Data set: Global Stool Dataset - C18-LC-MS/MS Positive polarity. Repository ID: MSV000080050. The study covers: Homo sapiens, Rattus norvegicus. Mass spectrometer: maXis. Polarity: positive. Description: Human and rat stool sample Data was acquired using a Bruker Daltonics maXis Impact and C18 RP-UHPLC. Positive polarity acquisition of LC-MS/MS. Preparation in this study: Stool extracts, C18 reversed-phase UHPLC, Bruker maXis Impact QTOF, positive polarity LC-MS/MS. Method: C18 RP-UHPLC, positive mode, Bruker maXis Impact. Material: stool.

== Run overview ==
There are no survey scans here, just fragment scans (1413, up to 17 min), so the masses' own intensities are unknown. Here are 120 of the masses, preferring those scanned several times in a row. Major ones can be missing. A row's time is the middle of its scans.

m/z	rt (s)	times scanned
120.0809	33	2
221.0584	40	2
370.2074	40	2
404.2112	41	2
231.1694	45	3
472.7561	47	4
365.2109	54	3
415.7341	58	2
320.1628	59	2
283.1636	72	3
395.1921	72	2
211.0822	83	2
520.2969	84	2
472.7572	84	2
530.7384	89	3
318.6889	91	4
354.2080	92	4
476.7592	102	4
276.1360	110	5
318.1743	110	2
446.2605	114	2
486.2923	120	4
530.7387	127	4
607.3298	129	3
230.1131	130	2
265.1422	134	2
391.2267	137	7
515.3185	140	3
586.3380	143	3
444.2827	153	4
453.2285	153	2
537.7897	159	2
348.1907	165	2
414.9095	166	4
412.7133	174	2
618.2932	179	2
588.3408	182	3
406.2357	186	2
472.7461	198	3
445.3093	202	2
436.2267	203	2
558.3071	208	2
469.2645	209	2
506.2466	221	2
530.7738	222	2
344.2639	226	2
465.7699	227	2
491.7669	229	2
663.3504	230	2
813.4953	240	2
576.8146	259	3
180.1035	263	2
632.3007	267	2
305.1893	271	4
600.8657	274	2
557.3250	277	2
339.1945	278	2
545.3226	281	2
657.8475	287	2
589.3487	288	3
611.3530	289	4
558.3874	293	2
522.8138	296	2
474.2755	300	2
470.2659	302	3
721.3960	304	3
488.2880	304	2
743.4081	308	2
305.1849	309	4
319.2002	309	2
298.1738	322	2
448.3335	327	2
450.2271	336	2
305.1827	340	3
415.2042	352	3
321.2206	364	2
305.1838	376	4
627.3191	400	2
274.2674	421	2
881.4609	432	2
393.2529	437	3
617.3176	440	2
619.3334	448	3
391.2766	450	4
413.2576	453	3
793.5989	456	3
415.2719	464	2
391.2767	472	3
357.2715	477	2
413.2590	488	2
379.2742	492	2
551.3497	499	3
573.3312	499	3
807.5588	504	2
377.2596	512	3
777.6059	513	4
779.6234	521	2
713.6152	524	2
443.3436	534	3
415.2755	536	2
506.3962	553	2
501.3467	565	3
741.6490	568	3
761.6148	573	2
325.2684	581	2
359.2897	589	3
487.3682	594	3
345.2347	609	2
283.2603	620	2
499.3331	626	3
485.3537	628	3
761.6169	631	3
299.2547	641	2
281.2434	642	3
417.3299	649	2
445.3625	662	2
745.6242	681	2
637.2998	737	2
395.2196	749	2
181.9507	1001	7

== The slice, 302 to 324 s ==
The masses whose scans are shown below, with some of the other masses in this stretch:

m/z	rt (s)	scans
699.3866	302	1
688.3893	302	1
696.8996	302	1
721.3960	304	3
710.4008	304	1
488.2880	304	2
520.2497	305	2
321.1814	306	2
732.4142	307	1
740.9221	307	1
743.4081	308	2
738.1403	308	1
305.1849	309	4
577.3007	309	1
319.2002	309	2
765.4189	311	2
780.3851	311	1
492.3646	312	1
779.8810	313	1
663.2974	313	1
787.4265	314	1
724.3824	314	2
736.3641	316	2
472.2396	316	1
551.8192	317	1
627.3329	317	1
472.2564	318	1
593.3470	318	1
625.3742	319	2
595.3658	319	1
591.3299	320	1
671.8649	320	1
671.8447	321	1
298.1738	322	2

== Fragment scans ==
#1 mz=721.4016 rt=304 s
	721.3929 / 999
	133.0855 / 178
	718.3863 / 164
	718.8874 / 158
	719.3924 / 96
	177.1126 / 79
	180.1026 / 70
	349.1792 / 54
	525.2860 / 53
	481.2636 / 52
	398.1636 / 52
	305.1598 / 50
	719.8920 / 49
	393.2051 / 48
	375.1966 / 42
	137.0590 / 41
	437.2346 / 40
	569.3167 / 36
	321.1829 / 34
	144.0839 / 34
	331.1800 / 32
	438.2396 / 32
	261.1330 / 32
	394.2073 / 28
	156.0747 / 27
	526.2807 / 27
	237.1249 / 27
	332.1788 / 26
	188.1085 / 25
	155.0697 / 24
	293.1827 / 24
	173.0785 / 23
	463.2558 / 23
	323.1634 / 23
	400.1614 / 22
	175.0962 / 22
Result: Best ion formula, uncertain: C43H53N4O6+. A better scan would help confirm this. Confidence 0.71.
Peak assignments: 137.0590 C8H9O2+; 155.0697 C8H11O3+; 180.1026 C10H14NO2+; 305.1598 C15H21N4O3+; 321.1829 C22H25O2+; 323.1634 C21H23O3+; 331.1800 C22H23N2O+; 332.1788 C14H26N3O6+; 349.1792 C23H25O3+; 375.1966 C25H27O3+; 398.1636 C28H20N3+; 481.2636 C35H33N2+; 569.3167 C39H41N2O2+; 721.3929 precursor

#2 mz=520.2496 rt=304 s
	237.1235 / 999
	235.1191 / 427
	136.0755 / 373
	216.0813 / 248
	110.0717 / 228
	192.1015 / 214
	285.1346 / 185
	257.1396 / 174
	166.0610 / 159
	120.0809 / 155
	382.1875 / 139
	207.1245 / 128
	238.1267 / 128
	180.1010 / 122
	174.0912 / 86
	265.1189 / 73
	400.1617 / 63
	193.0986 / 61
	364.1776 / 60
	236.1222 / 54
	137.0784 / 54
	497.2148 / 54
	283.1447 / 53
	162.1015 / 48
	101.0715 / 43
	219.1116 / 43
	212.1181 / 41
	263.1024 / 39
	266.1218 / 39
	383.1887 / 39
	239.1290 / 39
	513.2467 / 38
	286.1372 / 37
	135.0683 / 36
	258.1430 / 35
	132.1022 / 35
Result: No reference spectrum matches. Tentative formulas, best first: C22H38N3O11+ 0.08. By mass alone: 120.0809 C8H10N+. Possible markers: 120.0809 (phenylalanine immonium).

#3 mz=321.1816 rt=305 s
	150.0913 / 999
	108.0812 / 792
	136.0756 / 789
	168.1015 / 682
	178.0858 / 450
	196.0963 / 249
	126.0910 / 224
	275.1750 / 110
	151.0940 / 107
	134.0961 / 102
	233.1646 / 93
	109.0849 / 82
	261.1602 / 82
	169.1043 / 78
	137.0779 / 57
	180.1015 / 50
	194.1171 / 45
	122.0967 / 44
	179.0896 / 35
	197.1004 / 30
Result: C17H25N2O4+; most likely C17H24N2O4 as [M+H]+. No structure assigned. Confidence 0.91.
Peak assignments: 108.0812 C7H10N+; 122.0967 C8H12N+; 126.0910 C7H12NO+; 134.0961 C9H12N+; 136.0756 C8H10NO+; 150.0913 C9H12NO+; 168.1015 C9H14NO2+; 178.0858 C10H12NO2+; 180.1015 C10H14NO2+; 194.1171 C11H16NO2+; 196.0963 C10H14NO3+; 233.1646 C14H21N2O+ loss of C3H4O3; 261.1602 C15H21N2O2+ loss of C2H4O2; 275.1750 C16H23N2O2+ loss of CH2O2

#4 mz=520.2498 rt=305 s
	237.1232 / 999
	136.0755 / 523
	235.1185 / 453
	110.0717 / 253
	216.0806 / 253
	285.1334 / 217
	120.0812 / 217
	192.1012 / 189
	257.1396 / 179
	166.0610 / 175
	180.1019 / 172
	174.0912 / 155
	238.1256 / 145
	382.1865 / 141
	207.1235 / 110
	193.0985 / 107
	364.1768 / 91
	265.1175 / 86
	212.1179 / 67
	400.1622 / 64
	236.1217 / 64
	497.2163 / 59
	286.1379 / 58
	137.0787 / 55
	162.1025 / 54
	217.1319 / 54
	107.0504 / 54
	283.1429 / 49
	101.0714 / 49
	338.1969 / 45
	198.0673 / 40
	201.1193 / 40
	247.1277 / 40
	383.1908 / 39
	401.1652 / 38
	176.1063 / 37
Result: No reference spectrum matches. Tentative formulas, best first: C22H38N3O11+ 0.11. By mass alone: 120.0812 C8H10N+. Possible markers: 120.0812 (phenylalanine immonium).

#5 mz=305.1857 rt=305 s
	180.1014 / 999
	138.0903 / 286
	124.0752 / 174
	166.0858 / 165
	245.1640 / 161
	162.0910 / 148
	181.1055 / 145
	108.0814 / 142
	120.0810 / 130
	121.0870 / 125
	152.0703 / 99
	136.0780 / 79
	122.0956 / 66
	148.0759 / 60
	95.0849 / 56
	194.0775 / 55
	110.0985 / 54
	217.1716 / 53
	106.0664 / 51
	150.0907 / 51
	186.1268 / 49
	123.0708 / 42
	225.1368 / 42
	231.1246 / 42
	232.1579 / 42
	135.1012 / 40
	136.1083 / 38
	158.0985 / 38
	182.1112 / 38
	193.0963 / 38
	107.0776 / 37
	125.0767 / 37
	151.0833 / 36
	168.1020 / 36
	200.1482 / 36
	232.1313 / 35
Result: Ion formula C17H25N2O3+; adduct and structure open. Confidence 0.98.
Peak assignments: 95.0849 C7H11+; 108.0814 C7H10N+; 120.0810 C8H10N+; 121.0870 C5H13O3+; 122.0956 C8H12N+; 124.0752 C7H10NO+; 138.0903 C8H12NO+; 148.0759 C9H10NO+; 150.0907 C9H12NO+; 152.0703 C8H10NO2+; 162.0910 C10H12NO+; 166.0858 C9H12NO2+; 180.1014 C10H14NO2+; 186.1268 C13H16N+; 225.1368 C15H17N2+; 245.1640 C15H21N2O+ loss of C2H4O2

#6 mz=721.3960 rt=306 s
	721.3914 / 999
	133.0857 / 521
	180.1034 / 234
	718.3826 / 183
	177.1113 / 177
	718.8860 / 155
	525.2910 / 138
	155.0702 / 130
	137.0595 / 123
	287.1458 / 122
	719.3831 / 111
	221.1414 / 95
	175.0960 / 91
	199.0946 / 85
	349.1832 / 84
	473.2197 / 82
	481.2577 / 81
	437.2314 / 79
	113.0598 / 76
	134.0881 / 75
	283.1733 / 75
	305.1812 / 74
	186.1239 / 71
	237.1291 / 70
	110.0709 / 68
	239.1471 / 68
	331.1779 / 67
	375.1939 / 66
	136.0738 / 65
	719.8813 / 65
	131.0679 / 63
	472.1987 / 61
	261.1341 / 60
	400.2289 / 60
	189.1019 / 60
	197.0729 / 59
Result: Best ion formula, uncertain: C43H53N4O6+. A better scan would help confirm this. Confidence 0.71.
Peak assignments: 110.0709 C5H8N3+; 113.0598 C6H9O2+; 137.0595 C8H9O2+; 155.0702 C8H11O3+; 186.1239 C8H16N3O2+; 189.1019 C11H13N2O+; 305.1812 C12H25N4O5+; 349.1832 C17H25N4O4+; 375.1939 C25H27O3+; 400.2289 C27H30NO2+; 472.1987 C31H26N3O2+; 721.3914 precursor

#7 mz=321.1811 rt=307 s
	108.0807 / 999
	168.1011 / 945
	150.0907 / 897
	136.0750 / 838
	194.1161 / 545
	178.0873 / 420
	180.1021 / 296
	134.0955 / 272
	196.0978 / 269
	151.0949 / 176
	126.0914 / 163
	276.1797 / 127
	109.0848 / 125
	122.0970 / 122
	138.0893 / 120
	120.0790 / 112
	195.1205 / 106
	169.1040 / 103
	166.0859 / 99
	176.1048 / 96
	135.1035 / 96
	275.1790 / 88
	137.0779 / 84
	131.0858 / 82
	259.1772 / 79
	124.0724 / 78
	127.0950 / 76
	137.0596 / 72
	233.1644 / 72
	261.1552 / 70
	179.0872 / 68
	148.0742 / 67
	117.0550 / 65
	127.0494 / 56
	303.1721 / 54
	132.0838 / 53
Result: Ion formula C17H25N2O4+; adduct and structure open. Confidence 0.99.
Peak assignments: 108.0807 C7H10N+; 117.0550 C5H9O3+; 122.0970 C8H12N+; 126.0914 C7H12NO+; 127.0494 C5H7N2O2+; 131.0858 C10H11+; 134.0955 C9H12N+; 136.0750 C8H10NO+; 137.0596 C8H9O2+; 148.0742 C9H10NO+; 150.0907 C9H12NO+; 166.0859 C9H12NO2+; 168.1011 C9H14NO2+; 178.0873 C10H12NO2+; 180.1021 C10H14NO2+; 194.1161 C11H16NO2+; 196.0978 C10H14NO3+; 233.1644 C14H21N2O+ loss of C3H4O3; 303.1721 C17H23N2O3+ loss of H2O

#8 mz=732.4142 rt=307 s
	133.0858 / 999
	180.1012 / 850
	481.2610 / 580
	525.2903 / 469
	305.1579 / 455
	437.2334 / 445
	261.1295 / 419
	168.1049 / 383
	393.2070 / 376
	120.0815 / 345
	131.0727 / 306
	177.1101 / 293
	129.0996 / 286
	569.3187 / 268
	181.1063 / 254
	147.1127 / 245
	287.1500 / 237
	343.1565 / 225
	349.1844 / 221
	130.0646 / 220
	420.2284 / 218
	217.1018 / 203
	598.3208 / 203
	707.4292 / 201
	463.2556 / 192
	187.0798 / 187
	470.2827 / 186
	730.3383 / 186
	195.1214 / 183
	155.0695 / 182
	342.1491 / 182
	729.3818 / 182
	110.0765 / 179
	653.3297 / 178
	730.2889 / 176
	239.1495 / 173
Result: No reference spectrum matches. No formula scored well. By mass alone: 130.0646 C9H8N+, 120.0815 C8H10N+. Possible markers: 130.0646 (indole methylene), 120.0815 (phenylalanine immonium).

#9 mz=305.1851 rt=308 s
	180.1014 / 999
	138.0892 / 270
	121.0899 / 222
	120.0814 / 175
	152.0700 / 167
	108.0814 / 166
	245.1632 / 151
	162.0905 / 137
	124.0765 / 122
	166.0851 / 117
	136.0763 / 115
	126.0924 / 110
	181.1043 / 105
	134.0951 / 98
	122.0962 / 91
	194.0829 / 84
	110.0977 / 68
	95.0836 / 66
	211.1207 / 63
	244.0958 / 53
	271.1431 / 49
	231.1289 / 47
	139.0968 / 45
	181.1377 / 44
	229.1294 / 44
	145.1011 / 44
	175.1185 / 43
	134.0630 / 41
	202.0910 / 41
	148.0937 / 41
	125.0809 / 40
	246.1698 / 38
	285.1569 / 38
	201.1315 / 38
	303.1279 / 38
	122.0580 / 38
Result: C17H25N2O3+; most likely C17H24N2O3 as [M+H]+. No structure assigned. A better scan would help confirm this. Confidence 0.71.
Peak assignments: 108.0814 C7H10N+; 120.0814 C8H10N+; 124.0765 C7H10NO+; 126.0924 C7H12NO+; 134.0951 C9H12N+; 136.0763 C8H10NO+; 145.1011 C11H13+; 152.0700 C8H10NO2+; 162.0905 C10H12NO+; 166.0851 C9H12NO2+; 180.1014 C10H14NO2+; 211.1207 C14H15N2+; 245.1632 C15H21N2O+ loss of C2H4O2; 271.1431 C16H19N2O2+

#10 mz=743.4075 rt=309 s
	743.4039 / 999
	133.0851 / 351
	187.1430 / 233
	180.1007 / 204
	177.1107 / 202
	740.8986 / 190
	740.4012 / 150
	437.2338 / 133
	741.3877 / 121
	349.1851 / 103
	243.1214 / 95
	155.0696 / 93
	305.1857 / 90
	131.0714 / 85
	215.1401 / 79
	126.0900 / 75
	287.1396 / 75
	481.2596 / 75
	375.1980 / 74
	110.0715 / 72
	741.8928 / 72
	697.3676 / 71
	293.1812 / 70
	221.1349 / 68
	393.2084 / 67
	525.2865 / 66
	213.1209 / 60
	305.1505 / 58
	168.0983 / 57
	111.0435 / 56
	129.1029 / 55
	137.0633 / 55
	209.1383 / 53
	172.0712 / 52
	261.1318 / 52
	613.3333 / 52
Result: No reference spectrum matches. No formula scored well. Mass differences fit C2H6O to 697.3676. By mass alone: 129.1029 C6H13N2O+.

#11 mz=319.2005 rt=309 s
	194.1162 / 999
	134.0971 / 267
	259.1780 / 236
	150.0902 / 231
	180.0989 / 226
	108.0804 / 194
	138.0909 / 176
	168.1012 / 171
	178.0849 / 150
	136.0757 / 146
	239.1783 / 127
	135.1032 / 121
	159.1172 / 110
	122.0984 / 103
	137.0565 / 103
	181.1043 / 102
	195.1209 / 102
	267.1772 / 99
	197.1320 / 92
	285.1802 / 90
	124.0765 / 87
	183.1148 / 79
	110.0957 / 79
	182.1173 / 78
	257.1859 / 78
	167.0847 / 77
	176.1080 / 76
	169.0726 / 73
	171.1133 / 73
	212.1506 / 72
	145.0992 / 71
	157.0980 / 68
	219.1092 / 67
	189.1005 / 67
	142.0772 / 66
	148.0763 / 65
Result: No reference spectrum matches. Tentative formulas, best first: C18H27N2O3+ 0.39. Mass differences fit C2H4O2 to 259.1780. By mass alone: 159.1172 C12H15+, 134.0971 C9H12N+, 124.0765 C7H10NO+, 108.0804 C7H10N+.

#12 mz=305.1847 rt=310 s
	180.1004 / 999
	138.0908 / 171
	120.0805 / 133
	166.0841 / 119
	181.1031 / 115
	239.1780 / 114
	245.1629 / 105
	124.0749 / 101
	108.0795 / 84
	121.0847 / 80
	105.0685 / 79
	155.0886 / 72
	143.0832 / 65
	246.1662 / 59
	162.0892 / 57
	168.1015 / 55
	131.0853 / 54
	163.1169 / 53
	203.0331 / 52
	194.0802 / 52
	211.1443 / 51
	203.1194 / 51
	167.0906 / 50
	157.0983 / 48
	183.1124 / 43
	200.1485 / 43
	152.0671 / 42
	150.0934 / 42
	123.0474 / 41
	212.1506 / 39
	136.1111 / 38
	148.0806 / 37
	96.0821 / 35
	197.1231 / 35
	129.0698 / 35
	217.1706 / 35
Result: C17H25N2O3+; most likely C17H24N2O3 as [M+H]+. No structure assigned. A better scan would help confirm this. Confidence 0.70.
Peak assignments: 105.0685 C8H9+; 108.0795 C7H10N+; 120.0805 C8H10N+; 121.0847 C5H13O3+; 124.0749 C7H10NO+; 131.0853 C10H11+; 138.0908 C8H12NO+; 168.1015 C9H14NO2+; 180.1004 C10H14NO2+; 183.1124 C9H15N2O2+; 194.0802 C10H12NO3+; 211.1443 C11H19N2O2+ loss of C6H6O; 245.1629 C15H21N2O+ loss of C2H4O2

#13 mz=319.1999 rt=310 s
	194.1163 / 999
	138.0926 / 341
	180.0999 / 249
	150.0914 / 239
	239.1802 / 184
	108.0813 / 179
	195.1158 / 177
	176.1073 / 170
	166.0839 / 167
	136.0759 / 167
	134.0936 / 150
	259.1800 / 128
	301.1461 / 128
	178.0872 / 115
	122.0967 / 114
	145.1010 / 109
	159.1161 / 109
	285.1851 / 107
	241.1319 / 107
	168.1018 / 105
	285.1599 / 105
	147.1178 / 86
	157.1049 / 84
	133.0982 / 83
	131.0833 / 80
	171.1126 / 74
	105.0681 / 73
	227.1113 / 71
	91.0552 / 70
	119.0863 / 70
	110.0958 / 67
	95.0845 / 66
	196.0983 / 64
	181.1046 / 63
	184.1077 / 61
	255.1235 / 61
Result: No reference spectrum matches. No formula scored well. Mass differences fit C2H4O2 to 259.1800. By mass alone: 159.1161 C12H15+, 145.1010 C11H13+, 122.0967 C8H12N+, 119.0863 C9H11+, 108.0813 C7H10N+, 91.0552 C7H7+.

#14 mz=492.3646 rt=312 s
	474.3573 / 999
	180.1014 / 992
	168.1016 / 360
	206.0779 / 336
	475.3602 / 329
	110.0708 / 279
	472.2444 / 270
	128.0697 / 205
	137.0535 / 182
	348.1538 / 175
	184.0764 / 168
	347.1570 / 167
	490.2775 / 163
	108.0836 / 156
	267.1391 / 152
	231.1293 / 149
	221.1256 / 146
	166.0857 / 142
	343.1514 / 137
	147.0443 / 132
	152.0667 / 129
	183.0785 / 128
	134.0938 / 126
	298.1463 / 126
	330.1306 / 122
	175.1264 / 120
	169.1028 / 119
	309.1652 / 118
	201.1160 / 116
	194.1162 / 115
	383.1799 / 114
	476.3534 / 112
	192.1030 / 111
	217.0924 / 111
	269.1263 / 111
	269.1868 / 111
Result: Best ion formula, uncertain: C29H50NO5+. A better scan would help confirm this. Confidence 0.78.
Peak assignments: 128.0697 C6H10NO2+; 147.0443 C9H7O2+; 166.0857 C9H12NO2+; 168.1016 C9H14NO2+; 180.1014 C10H14NO2+; 183.0785 C13H11O+; 184.0764 C12H10NO+; 192.1030 C11H14NO2+; 194.1162 C11H16NO2+; 267.1391 C18H19O2+; 474.3573 C29H48NO4+ loss of H2O

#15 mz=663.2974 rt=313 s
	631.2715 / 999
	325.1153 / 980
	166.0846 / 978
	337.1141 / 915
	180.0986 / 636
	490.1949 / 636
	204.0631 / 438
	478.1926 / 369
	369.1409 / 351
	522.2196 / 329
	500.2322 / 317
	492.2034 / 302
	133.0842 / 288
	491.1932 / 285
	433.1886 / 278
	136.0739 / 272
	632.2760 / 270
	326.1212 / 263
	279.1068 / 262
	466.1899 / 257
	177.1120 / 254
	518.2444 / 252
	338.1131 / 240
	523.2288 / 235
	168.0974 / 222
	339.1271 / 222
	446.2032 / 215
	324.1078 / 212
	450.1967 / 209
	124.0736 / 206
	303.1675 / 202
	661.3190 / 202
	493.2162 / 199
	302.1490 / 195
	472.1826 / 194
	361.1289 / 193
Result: C35H43N4O9+; most likely C35H42N4O9 as [M+H]+. No structure assigned. Confidence 0.91. Likely class: Tetrapyrroles and derivatives.
Peak assignments: 168.0974 C4H14N3O4+; 302.1490 C16H20N3O3+; 324.1078 C15H18NO7+; 337.1141 C14H17N4O6+; 338.1131 C18H16N3O4+; 339.1271 C14H19N4O6+; 490.1949 C27H28N3O6+; 491.1932 C26H27N4O6+; 492.2034 C28H30NO7+; 493.2162 C24H33N2O9+; 500.2322 C33H30N3O2+; 522.2196 C28H32N3O7+; 523.2288 C30H35O8+; 631.2715 C34H39N4O8+ loss of CH4O
Possible structures for C35H42N4O9 [M+H]+ (probability): COC(=O)C1C(=O)c2c([nH]c(Cc3[nH]c(C=O)c(C)c3CCO)c2C)C1c1[nH]c(CC2NC(=O)C(CCO)=C2C)c(C)c1CCC(=O)O (in silico): 0.22; other: 0.78

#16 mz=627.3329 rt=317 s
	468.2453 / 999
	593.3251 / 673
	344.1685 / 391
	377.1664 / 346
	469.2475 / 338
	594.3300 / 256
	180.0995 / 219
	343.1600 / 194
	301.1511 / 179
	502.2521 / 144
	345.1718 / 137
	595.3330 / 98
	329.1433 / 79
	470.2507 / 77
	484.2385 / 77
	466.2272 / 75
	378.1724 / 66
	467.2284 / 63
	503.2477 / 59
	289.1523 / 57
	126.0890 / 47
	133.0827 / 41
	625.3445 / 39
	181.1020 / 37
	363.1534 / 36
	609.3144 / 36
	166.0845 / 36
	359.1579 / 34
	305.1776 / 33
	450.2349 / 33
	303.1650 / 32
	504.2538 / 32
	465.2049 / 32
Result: C33H47N4O8+; most likely C33H46N4O8 as [M+H]+. No structure assigned. Confidence 0.73.
Peak assignments: 301.1511 C12H21N4O5+; 329.1433 C13H21N4O6+; 343.1600 C14H23N4O6+; 344.1685 C16H26NO7+; 377.1664 C14H25N4O8+; 502.2521 C26H36N3O7+; 503.2477 C25H35N4O7+

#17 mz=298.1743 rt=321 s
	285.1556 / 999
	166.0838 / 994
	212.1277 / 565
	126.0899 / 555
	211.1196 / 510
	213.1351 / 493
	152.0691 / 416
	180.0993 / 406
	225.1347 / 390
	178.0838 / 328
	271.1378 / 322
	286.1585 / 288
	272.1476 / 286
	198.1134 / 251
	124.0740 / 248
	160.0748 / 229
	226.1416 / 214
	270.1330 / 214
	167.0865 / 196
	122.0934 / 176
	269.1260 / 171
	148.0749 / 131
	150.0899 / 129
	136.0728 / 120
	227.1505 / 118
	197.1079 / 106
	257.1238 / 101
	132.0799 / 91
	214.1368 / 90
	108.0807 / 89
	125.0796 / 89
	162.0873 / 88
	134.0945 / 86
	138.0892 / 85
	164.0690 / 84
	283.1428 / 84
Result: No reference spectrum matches. No formula scored well. By mass alone: 108.0807 C7H10N+.

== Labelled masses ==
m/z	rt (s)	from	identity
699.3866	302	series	probably a PEG-type polymer or detergent, one of a series with steps of C2H4O
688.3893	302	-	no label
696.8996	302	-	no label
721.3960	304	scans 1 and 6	tentatively C43H53N4O6+
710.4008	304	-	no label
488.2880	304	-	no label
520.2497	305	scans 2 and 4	no label
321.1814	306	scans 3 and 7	probably C17H24N2O4 [M+H]+
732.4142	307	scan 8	no label
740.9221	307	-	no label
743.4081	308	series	probably a PEG-type polymer or detergent, one of a series with steps of C2H4O
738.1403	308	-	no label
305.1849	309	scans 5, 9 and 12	probably C17H24N2O3 [M+H]+
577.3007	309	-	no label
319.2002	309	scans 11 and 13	no label
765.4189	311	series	probably a PEG-type polymer or detergent, one of a series with steps of C2H4O
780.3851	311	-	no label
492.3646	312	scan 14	tentatively C29H50NO5+
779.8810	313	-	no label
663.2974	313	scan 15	probably C35H42N4O9 [M+H]+
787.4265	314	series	probably a PEG-type polymer or detergent, one of a series with steps of C2H4O
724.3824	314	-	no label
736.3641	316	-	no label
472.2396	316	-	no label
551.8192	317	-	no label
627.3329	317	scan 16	probably C33H46N4O8 [M+H]+
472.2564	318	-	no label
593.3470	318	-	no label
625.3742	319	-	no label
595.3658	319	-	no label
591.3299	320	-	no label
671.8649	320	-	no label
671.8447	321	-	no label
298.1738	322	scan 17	no label